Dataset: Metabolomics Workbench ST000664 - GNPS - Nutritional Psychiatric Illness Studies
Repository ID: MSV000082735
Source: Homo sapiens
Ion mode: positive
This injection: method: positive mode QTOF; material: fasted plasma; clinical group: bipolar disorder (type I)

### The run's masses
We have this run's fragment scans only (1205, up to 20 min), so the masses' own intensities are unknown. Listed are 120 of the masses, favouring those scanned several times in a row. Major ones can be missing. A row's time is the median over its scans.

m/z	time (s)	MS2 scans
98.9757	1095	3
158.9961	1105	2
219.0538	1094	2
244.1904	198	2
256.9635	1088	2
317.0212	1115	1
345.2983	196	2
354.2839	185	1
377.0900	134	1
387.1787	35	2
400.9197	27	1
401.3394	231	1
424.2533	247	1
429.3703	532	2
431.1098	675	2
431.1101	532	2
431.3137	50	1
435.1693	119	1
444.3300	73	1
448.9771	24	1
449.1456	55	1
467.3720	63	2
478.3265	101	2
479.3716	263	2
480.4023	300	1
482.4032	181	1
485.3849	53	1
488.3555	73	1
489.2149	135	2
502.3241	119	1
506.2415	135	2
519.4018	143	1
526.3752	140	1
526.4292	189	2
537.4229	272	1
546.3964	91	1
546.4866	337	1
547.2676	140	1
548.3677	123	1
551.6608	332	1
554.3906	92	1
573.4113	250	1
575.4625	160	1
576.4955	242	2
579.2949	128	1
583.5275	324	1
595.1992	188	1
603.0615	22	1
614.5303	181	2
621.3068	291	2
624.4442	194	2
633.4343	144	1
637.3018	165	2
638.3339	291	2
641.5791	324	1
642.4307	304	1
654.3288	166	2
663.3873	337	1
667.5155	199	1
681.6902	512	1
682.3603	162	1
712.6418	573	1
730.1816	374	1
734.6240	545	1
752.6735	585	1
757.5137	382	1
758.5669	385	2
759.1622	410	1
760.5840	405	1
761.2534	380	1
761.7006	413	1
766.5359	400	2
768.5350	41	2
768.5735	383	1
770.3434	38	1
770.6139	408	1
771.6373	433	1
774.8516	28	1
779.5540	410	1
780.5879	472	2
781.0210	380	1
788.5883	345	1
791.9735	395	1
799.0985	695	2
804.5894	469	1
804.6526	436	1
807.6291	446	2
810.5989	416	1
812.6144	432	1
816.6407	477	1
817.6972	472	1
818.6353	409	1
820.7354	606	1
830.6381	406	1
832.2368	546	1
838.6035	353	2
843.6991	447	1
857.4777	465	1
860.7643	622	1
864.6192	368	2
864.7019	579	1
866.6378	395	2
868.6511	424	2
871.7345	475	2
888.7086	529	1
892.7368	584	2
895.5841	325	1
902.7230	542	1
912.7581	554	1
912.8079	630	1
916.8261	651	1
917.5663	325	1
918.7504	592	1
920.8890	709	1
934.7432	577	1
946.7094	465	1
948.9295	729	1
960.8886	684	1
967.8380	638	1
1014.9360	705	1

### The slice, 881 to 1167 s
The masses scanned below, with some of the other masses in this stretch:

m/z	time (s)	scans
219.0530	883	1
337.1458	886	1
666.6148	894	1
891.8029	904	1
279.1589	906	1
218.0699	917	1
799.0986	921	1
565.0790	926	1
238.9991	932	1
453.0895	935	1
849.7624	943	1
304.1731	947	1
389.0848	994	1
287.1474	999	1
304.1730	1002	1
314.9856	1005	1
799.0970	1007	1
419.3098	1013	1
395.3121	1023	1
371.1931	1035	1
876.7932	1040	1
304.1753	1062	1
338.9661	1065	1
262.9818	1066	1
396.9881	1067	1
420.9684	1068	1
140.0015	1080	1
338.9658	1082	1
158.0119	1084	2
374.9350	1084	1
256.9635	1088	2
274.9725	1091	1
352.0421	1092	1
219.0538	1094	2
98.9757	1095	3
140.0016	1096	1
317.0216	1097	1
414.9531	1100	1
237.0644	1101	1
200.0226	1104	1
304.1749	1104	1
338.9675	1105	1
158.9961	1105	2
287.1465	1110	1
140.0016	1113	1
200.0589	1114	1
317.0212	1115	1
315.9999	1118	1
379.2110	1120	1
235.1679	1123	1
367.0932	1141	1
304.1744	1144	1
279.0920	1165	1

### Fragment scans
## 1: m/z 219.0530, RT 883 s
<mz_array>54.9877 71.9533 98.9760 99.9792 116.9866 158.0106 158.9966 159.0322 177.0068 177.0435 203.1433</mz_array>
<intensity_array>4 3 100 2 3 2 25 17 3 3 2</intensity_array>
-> Reads as metal adduct ion. (p = 0.60)

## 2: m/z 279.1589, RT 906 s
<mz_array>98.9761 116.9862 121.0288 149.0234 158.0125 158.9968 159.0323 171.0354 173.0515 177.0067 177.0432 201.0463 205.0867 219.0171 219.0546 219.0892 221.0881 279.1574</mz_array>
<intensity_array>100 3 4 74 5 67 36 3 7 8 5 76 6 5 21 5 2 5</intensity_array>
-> Reads as calcium adduct ion (CaC10H27N2O4+). (p = 0.73)

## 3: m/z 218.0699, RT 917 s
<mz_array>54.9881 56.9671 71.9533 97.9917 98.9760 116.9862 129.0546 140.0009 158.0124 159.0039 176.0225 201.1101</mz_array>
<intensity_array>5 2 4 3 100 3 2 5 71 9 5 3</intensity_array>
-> Reads as calcium adduct ion (CaC7H16NO4+). (p = 0.62)

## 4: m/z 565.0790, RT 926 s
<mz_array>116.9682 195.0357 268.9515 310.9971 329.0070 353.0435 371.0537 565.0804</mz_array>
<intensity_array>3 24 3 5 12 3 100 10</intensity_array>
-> Candidate ion formulas, none certain: C27H22N2O8PS+ 0.09.

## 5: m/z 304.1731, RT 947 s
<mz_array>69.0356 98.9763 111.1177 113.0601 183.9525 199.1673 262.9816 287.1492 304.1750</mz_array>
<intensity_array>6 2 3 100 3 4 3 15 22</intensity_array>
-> Likely C=C(C)C(=O)OCCOCCOCCOC(=O)C(=C)C (C14H22O6, [M+NH4]+). (p = 0.79). Likely class: Carboxylic acids and derivatives.
Peaks: 304.1750 precursor | 287.1492 C14H23O6+ | 113.0601 C6H9O2+ (*CCOC(=O)C(=C)C)
Ranked candidates for C14H22O6 [M+NH4]+: C=C(C)C(=O)OCCOCCOCCOC(=O)C(=C)C (79%) | not listed (21%)

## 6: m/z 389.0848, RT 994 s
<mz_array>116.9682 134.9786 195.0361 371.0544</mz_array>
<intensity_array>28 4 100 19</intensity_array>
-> Likely CCOc1ccc2nc(NC(=O)c3ccc4nc(C(F)F)[nH]c4c3)sc2c1 (C18H14F2N4O2S, [M+H]+). (p = 0.74).
Peaks: 371.0544 C18H11F2N3O2S+• | 116.9682 C3FNOS+•
Ranked candidates for C18H14F2N4O2S [M+H]+: CCOc1ccc2nc(NC(=O)c3ccc4nc(C(F)F)[nH]c4c3)sc2c1 (74%) | not listed (26%)

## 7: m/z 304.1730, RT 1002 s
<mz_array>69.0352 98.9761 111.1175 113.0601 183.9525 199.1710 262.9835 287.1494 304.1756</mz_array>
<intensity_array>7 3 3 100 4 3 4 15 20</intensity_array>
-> Candidate ion formulas, none certain: C14H26NO6+ 0.77. Under C14H26NO6+: peaks explained: 287.1494 C14H23O6+, 113.0601 C6H9O2+.

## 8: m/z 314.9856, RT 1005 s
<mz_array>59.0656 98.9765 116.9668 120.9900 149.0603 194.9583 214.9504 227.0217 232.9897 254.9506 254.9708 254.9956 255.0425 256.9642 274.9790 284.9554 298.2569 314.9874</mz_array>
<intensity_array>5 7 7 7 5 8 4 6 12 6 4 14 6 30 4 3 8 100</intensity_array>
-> Reads as inorganic or metal-containing ion. A better scan would help confirm this. (p = 0.64)

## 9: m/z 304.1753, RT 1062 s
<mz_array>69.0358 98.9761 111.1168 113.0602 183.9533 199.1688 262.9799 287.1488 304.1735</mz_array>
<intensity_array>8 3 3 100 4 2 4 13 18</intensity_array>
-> Likely C=C(C)C(=O)OCCOCCOCCOC(=O)C(=C)C (C14H22O6, [M+NH4]+). (p = 0.79). Likely class: Carboxylic acids and derivatives.
Peaks: 304.1735 precursor | 287.1488 C14H23O6+ | 113.0602 C6H9O2+ (*CCOC(=O)C(=C)C)
Ranked candidates for C14H22O6 [M+NH4]+: C=C(C)C(=O)OCCOCCOCCOC(=O)C(=C)C (79%) | not listed (21%)

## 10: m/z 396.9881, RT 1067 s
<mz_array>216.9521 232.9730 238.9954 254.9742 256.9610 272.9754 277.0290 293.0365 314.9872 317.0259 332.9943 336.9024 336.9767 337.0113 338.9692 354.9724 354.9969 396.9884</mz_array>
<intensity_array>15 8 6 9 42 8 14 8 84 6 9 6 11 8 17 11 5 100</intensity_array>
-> Reads as inorganic or metal-containing ion. (p = 0.80)

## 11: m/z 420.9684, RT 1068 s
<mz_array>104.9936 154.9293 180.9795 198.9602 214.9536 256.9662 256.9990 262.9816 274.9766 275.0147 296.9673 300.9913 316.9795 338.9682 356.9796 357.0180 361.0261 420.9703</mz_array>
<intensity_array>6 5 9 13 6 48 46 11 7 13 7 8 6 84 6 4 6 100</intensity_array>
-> Reads as inorganic or metal-containing ion. (p = 0.80)

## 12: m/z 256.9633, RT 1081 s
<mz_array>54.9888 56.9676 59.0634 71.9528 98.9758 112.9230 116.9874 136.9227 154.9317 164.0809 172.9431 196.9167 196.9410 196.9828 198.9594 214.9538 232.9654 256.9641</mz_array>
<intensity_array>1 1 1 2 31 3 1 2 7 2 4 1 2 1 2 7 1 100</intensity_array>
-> Reads as inorganic or metal-containing ion. (p = 0.80)

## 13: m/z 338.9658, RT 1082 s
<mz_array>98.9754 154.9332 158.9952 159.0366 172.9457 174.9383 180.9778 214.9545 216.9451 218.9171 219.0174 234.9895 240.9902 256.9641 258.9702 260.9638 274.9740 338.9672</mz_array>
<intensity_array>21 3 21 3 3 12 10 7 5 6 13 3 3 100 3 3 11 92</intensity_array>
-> Reads as inorganic or metal-containing ion. (p = 0.80)

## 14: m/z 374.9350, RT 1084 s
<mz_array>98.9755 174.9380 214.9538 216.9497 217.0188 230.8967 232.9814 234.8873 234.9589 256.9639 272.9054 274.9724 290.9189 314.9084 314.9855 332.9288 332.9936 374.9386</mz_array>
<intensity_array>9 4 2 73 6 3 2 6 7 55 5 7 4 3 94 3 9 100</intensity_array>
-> Reads as inorganic or metal-containing ion. (p = 0.80)

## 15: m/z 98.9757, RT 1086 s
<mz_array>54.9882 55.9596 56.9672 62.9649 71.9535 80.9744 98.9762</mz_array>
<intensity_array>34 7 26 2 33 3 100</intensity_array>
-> Reads as inorganic or metal-containing ion. (p = 0.80)

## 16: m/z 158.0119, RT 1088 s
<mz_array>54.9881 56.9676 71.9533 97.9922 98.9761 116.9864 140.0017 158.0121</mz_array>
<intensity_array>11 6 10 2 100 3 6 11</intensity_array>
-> Reads as inorganic or metal-containing ion. (p = 0.80)

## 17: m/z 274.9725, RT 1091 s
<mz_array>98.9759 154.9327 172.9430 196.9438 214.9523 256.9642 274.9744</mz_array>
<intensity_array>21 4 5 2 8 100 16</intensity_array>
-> Reads as inorganic or metal-containing ion. (p = 0.80)

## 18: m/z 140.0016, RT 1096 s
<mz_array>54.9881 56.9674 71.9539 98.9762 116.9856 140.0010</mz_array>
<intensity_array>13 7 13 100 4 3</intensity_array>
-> Reads as inorganic or metal-containing ion. (p = 0.80)

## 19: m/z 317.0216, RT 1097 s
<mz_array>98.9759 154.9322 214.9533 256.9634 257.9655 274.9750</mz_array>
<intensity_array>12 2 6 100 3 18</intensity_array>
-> Reads as inorganic or metal-containing ion. (p = 0.80)

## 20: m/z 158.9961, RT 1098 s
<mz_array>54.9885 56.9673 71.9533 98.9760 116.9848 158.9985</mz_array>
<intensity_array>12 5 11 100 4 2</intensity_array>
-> Reads as inorganic or metal-containing ion. (p = 0.80)

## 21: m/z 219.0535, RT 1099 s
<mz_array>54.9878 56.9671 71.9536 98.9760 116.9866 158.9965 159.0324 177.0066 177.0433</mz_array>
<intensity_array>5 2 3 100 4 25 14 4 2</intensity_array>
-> Reads as metal adduct ion. (p = 0.60)

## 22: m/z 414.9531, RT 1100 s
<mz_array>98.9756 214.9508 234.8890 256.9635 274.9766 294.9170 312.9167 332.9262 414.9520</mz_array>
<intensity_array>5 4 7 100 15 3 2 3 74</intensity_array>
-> Reads as inorganic or metal-containing ion. (p = 0.80)

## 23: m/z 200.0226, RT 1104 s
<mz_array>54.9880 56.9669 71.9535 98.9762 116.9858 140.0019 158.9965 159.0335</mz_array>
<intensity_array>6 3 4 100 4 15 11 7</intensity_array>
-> Reads as calcium adduct ion (CaC6H10NO4+). (p = 0.80)

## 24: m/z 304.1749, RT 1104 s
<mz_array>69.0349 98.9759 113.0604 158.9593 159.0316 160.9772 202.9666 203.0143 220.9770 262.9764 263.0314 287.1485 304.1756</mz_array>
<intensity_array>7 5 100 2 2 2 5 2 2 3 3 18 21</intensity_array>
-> Mass differences fit NH3 to 287.1485. Candidate ion formulas, none certain: C14H26NO6+ 0.68. Under C14H26NO6+: assigned ions: 287.1485 C14H23O6+, 113.0604 C6H9O2+.

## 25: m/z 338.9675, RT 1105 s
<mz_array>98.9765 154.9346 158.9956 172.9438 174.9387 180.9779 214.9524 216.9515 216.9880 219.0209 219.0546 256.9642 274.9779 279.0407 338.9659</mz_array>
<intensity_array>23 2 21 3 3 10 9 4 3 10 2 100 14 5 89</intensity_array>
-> Reads as inorganic or metal-containing ion. (p = 0.80)

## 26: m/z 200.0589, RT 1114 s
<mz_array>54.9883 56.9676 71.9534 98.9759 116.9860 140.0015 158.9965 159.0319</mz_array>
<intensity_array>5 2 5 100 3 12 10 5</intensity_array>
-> Reads as calcium adduct ion (CaC7H14NO3+). (p = 0.58)

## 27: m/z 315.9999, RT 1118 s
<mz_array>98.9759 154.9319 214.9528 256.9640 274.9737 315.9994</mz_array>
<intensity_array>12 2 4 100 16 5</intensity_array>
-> Reads as inorganic or metal-containing ion. (p = 0.80)

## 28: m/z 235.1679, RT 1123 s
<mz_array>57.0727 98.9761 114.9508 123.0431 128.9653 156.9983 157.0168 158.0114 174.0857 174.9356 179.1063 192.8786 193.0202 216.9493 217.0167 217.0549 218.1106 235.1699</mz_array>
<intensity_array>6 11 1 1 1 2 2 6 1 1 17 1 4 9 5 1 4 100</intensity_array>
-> Likely 3,5-Ditert-butyl-4-hydroxybenzaldehyde, CC(C)(C)c1cc(C=O)cc(C(C)(C)C)c1O (C15H22O2, [M+H]+).

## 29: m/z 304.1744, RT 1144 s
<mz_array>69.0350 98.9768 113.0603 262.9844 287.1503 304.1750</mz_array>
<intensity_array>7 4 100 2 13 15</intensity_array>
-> Likely C=C(C)C(=O)OCCOCCOCCOC(=O)C(=C)C (C14H22O6, [M+NH4]+). (p = 0.79). Likely class: Carboxylic acids and derivatives.
Peaks: 304.1750 precursor | 287.1503 C14H23O6+ | 113.0603 C6H9O2+ (*CCOC(=O)C(=C)C)
Ranked candidates for C14H22O6 [M+NH4]+: C=C(C)C(=O)OCCOCCOCCOC(=O)C(=C)C (79%) | not listed (21%)

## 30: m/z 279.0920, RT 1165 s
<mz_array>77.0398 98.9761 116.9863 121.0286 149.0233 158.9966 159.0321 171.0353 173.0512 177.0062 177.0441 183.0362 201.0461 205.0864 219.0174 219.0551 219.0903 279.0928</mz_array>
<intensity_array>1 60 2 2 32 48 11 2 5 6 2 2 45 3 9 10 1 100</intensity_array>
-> Ion formula C18H16OP+; adduct and structure open. Much of the strong signal is not assigned to this ion.

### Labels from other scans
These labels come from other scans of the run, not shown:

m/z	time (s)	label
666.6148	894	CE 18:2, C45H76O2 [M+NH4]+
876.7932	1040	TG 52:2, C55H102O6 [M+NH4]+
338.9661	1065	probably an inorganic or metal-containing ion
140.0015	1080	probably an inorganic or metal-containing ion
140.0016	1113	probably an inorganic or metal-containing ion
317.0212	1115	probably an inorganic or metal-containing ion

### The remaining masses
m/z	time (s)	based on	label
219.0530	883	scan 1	probably a metal adduct ion
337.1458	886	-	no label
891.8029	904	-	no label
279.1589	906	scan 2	probably a calcium adduct ion
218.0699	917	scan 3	probably a calcium adduct ion
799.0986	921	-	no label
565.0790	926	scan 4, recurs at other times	no label (perhaps background, or a peak's tail)
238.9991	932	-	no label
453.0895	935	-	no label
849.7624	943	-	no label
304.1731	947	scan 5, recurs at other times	likely C=C(C)C(=O)OCCOCCOCCOC(=O)C(=C)C, C14H22O6 [M+NH4]+, usually a lab contaminant (perhaps background, or a peak's tail)
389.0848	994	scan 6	likely CCOc1ccc2nc(NC(=O)c3ccc4nc(C(F)F)[nH]c4c3)sc2c1, C18H14F2N4O2S [M+H]+
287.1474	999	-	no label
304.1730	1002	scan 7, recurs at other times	no label (perhaps background, or a peak's tail)
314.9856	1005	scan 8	probably an inorganic or metal-containing ion
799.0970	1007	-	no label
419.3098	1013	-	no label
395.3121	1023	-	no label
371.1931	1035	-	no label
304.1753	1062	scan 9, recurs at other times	likely C=C(C)C(=O)OCCOCCOCCOC(=O)C(=C)C, C14H22O6 [M+NH4]+, usually a lab contaminant (perhaps background, or a peak's tail)
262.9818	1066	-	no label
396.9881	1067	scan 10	probably an inorganic or metal-containing ion
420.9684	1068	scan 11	probably an inorganic or metal-containing ion
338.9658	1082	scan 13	probably an inorganic or metal-containing ion
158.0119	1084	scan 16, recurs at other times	probably an inorganic or metal-containing ion (perhaps background, or a peak's tail)
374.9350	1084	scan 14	probably an inorganic or metal-containing ion
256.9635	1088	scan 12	probably an inorganic or metal-containing ion
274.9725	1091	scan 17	probably an inorganic or metal-containing ion
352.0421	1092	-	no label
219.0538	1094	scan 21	probably a metal adduct ion
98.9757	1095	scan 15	probably an inorganic or metal-containing ion
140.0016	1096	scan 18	probably an inorganic or metal-containing ion
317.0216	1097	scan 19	probably an inorganic or metal-containing ion
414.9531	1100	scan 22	probably an inorganic or metal-containing ion
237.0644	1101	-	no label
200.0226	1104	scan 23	probably a calcium adduct ion
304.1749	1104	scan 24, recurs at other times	no label (perhaps background, or a peak's tail)
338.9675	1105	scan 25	probably an inorganic or metal-containing ion
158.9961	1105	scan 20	probably an inorganic or metal-containing ion
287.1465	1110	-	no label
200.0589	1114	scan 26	probably a calcium adduct ion
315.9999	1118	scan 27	probably an inorganic or metal-containing ion
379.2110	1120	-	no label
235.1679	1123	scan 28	likely 3,5-Ditert-butyl-4-hydroxybenzaldehyde, C15H22O2 [M+H]+, usually a lab contaminant
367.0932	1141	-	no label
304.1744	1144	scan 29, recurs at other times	likely C=C(C)C(=O)OCCOCCOCCOC(=O)C(=C)C, C14H22O6 [M+NH4]+, usually a lab contaminant (perhaps background, or a peak's tail)
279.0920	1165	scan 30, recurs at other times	probably C18H16OP+ (the spectrum may be mixed) (perhaps background, or a peak's tail)